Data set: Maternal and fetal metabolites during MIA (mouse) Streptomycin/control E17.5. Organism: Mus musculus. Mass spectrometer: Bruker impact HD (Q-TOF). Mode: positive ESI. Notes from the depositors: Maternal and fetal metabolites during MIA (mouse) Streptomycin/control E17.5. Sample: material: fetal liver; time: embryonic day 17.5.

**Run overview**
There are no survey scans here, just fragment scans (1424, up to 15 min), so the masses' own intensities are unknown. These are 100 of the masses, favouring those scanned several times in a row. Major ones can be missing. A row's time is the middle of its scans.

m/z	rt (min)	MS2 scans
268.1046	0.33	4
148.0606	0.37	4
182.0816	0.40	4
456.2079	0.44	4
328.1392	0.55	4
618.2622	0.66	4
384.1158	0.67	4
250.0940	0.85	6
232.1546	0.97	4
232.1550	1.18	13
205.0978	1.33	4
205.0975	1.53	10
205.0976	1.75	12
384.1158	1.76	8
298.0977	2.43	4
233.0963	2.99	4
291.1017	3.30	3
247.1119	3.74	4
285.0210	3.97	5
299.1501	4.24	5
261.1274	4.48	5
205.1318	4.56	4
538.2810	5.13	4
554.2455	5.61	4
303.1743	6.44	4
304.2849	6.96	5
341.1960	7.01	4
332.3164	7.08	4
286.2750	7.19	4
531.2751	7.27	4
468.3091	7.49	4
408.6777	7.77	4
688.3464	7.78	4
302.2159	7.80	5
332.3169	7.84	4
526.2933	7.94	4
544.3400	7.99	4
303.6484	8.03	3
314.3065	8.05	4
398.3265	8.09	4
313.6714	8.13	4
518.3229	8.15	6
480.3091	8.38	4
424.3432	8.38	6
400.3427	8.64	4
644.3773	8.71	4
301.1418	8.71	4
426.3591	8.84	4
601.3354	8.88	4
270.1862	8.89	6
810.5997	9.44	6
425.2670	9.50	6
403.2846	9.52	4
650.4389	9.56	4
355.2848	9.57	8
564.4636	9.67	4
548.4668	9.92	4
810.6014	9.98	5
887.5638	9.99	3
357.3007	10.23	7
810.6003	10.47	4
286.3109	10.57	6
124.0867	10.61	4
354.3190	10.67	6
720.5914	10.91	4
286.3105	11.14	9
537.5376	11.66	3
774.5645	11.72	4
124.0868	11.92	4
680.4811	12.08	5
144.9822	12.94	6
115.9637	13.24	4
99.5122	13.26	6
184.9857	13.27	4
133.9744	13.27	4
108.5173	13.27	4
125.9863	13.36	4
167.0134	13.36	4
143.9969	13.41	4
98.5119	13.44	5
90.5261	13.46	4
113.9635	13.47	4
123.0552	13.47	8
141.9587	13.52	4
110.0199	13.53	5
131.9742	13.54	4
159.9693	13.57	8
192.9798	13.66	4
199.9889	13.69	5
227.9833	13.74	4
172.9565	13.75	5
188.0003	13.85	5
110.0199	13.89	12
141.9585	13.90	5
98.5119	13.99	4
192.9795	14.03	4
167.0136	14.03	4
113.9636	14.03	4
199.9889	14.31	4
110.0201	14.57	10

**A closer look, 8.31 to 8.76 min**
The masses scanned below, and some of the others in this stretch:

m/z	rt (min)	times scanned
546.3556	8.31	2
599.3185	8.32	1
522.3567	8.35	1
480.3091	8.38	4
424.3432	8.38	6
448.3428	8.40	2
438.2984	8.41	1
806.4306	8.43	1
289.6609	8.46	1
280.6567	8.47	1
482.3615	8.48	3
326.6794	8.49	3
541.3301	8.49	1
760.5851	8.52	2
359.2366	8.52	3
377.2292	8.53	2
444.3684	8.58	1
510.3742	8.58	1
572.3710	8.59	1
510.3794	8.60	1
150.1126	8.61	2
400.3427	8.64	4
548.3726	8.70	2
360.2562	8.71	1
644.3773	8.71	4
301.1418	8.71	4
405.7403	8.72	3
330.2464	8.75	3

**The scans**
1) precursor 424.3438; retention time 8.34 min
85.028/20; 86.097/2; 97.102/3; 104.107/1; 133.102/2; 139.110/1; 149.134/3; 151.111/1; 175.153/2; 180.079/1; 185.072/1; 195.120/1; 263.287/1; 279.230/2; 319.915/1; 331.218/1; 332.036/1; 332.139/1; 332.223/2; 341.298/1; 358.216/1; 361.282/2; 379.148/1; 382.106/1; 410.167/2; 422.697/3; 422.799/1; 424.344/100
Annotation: Tentative composition C25H46NO4+. Likely class: Fatty Acyls.
Assigned peaks:
424.344: C25H46NO4+ (precursor)
279.230: C18H31O2+ (loss of C7H15NO2)
151.111: C10H15O+
149.134: C11H17+
133.102: C10H13+
104.107: C5H14NO+
97.102: C7H13+
86.097: C5H12N+
85.028: C4H5O2+

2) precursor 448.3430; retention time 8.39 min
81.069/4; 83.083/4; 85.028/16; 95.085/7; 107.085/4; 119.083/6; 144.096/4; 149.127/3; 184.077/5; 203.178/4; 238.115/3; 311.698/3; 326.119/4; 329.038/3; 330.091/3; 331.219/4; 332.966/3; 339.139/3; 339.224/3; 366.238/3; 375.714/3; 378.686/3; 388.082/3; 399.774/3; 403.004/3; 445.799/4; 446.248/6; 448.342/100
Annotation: Tentative composition C27H46NO4+.

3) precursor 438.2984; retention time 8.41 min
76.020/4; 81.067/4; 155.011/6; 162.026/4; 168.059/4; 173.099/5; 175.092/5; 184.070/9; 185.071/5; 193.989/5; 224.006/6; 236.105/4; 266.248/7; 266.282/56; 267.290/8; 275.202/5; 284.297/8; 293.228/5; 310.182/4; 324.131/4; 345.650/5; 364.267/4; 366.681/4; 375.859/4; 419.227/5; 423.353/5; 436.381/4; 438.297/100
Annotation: Tentative composition C21H45NO6P+.
Assigned peaks:
438.297: C21H45NO6P+ (precursor)
284.297: C18H38NO+ (loss of C3H7O5P)
275.202: C18H27O2+
266.282: C18H36N+ (loss of C3H9O6P)
266.248: C17H32NO+

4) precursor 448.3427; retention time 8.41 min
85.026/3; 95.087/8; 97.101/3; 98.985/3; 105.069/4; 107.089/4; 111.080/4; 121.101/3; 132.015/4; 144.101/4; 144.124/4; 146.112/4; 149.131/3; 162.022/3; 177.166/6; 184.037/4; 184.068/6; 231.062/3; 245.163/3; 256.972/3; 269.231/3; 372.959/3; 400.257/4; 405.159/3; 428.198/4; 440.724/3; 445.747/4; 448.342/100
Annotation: Tentative composition C27H46NO4+. This scan alone may not settle the call.

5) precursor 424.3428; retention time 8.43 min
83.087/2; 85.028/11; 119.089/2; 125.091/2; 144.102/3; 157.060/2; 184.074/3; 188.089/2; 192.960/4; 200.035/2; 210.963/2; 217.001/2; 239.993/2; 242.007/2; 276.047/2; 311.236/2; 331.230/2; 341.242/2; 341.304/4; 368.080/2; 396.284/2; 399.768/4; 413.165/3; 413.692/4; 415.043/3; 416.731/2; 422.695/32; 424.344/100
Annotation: Composition C25H46NO4+; not identified further. This scan alone may not settle the call.

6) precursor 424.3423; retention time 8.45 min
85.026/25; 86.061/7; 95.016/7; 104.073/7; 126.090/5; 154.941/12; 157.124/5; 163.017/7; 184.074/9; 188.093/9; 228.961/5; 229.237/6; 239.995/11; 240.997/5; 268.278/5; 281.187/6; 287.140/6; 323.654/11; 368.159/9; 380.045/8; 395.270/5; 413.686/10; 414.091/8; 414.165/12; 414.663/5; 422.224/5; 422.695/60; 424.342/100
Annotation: Composition C25H46NO4+; not identified further. This scan alone may not settle the call.

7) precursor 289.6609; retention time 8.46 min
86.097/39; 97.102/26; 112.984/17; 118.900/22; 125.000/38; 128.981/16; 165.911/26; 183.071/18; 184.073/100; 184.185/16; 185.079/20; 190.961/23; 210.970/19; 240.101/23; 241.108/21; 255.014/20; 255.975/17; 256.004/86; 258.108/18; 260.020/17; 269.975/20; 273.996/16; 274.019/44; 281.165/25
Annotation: Small ions: 86.097 C5H12N+. No confident formula. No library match.

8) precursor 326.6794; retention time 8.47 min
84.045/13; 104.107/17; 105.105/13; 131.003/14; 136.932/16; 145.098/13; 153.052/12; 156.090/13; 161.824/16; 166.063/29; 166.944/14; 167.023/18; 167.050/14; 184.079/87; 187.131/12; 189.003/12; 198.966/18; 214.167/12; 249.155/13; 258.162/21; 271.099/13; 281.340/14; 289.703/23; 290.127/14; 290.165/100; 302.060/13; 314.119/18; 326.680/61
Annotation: Small ions: 104.107 C5H14NO+, 84.045 C4H6NO+. No confident formula. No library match.

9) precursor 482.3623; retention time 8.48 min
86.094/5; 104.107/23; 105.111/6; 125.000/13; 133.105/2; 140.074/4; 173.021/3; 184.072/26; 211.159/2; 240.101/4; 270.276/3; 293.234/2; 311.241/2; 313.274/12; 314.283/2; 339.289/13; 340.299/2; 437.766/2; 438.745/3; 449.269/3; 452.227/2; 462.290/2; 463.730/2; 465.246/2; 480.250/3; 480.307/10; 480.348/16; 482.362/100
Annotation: Tentatively the lipid LPC O-16:0 (C24H52NO6P, [M+H]+). This scan alone may not settle the call.
Assigned peaks:
482.362: C24H53NO6P+ (precursor)
339.289: C21H39O3+
314.283: C22H36N+
313.274: C19H37O3+
184.072: C5H15NO4P+
173.021: C3H10O6P+
125.000: C2H6O4P+
104.107: C5H14NO+

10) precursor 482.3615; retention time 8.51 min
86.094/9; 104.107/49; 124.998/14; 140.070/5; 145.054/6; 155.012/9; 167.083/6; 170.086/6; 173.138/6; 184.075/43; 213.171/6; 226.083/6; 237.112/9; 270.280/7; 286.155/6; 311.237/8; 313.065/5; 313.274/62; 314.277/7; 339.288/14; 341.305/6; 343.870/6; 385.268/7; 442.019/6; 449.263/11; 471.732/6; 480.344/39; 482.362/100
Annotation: Likely the lipid LPC O-16:0 (C24H52NO6P, [M+H]+). This scan alone may not settle the call.
Assigned peaks:
482.362: C24H53NO6P+ (precursor)
385.268: C18H42O6P+ (loss of C6H11N)
341.305: C21H41O3+
339.288: C21H39O3+
313.274: C19H37O3+
311.237: C15H36O4P+ (loss of C9H17NO2)
270.280: C17H36NO+
226.083: C7H17NO5P+
167.083: C6H16O3P+
140.070: C7H10NO2+
104.107: C5H14NO+

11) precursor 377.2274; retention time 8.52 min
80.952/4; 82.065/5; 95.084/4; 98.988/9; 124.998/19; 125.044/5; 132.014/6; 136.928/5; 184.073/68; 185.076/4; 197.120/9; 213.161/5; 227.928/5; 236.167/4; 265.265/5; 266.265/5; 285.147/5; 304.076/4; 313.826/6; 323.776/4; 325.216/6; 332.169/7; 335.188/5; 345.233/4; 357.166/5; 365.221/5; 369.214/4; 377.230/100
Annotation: Small ions: 82.065 C5H8N+. No confident formula. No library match.

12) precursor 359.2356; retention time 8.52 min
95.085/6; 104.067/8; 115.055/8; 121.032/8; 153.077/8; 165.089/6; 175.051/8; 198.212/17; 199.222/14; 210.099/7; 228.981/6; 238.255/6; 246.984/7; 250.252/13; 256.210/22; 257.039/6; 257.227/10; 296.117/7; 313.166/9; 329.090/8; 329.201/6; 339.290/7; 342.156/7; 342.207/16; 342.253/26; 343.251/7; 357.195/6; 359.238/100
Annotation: Losses from the precursor: NH3 to 342.207. Small ions: 115.055 C9H7+. No confident formula. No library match.

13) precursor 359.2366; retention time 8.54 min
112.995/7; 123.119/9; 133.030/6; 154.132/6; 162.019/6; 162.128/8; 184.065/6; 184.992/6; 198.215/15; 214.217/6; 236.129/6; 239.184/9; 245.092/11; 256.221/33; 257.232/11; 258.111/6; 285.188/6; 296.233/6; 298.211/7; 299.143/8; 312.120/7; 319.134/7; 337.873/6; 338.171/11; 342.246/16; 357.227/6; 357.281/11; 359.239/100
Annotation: Small ions: 162.128 C11H16N+. No confident formula. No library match.

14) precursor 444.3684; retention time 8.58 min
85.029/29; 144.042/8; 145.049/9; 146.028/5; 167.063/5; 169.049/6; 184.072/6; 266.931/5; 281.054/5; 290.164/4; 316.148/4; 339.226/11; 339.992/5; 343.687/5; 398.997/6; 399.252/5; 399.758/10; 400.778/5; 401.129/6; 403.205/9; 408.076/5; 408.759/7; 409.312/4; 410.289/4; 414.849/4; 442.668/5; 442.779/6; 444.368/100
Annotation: Composition C25H50NO5+; not identified further. This scan alone may not settle the call.

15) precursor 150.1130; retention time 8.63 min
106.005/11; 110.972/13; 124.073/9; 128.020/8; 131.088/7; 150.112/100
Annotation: Tentative composition C6H16NO3+.

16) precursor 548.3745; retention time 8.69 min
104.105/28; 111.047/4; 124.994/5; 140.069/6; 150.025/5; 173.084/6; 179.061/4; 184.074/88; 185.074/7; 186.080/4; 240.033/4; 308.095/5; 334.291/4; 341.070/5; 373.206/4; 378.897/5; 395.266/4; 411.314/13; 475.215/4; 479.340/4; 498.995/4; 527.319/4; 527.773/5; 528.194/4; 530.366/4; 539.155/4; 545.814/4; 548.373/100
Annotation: Tentatively the lipid LPC 20:2 (C28H54NO7P, [M+H]+).

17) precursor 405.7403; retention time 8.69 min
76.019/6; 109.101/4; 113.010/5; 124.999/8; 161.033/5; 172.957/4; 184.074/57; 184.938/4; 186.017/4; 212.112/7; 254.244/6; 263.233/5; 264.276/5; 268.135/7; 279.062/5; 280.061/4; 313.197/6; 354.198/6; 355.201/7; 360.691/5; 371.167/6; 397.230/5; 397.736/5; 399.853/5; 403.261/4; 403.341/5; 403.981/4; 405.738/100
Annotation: Small ions: 109.101 C8H13+. No confident formula. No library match.

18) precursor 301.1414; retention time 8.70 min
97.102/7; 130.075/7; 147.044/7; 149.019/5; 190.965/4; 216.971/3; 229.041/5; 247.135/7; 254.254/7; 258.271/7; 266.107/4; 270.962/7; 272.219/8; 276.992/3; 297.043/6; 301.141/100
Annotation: Composition C16H22NaO4+; not identified further. Another ion of the same compound would help confirm this.

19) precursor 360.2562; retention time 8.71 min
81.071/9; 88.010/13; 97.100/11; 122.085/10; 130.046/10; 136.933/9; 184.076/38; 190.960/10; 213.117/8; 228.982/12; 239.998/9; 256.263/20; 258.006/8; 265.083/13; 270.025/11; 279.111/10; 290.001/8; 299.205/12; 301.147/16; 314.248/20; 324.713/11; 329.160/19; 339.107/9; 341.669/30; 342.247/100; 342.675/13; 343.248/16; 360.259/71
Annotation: Losses from the precursor: H2O to 342.247, CH2O2 to 314.248. Small ions: 97.100 C7H13+. No confident formula. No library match.

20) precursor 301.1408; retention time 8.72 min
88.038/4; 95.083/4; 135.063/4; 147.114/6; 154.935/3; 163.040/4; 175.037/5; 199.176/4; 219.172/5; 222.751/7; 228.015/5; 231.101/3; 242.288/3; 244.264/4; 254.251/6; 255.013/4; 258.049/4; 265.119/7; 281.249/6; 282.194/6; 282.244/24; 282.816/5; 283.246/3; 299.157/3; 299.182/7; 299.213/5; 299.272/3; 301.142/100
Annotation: Composition C16H22NaO4+; not identified further. Another ion of the same compound would help confirm this.

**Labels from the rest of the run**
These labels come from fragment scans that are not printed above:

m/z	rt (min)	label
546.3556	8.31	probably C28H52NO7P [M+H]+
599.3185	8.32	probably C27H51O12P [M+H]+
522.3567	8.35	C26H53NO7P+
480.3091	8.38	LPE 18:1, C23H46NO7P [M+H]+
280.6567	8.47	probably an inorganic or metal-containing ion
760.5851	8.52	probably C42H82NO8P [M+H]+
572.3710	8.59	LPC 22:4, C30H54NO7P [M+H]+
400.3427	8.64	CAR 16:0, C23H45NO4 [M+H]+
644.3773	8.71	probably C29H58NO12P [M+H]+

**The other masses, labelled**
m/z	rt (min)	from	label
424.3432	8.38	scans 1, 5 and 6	tentatively C25H46NO4+
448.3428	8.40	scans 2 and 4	tentatively C27H46NO4+
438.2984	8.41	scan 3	tentatively C21H45NO6P+
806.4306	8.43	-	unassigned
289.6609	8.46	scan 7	unassigned
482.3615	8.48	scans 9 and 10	likely LPC O-16:0, C24H52NO6P [M+H]+
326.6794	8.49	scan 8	unassigned
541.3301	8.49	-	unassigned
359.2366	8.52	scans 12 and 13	unassigned
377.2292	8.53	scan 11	unassigned
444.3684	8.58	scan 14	probably C25H50NO5+
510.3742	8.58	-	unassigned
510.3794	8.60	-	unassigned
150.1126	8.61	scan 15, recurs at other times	tentatively C6H16NO3+ (perhaps background, or a peak's tail)
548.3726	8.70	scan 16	tentatively LPC 20:2, C28H54NO7P [M+H]+
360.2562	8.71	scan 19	unassigned
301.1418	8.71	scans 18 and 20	probably C16H22NaO4+
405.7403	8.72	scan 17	unassigned
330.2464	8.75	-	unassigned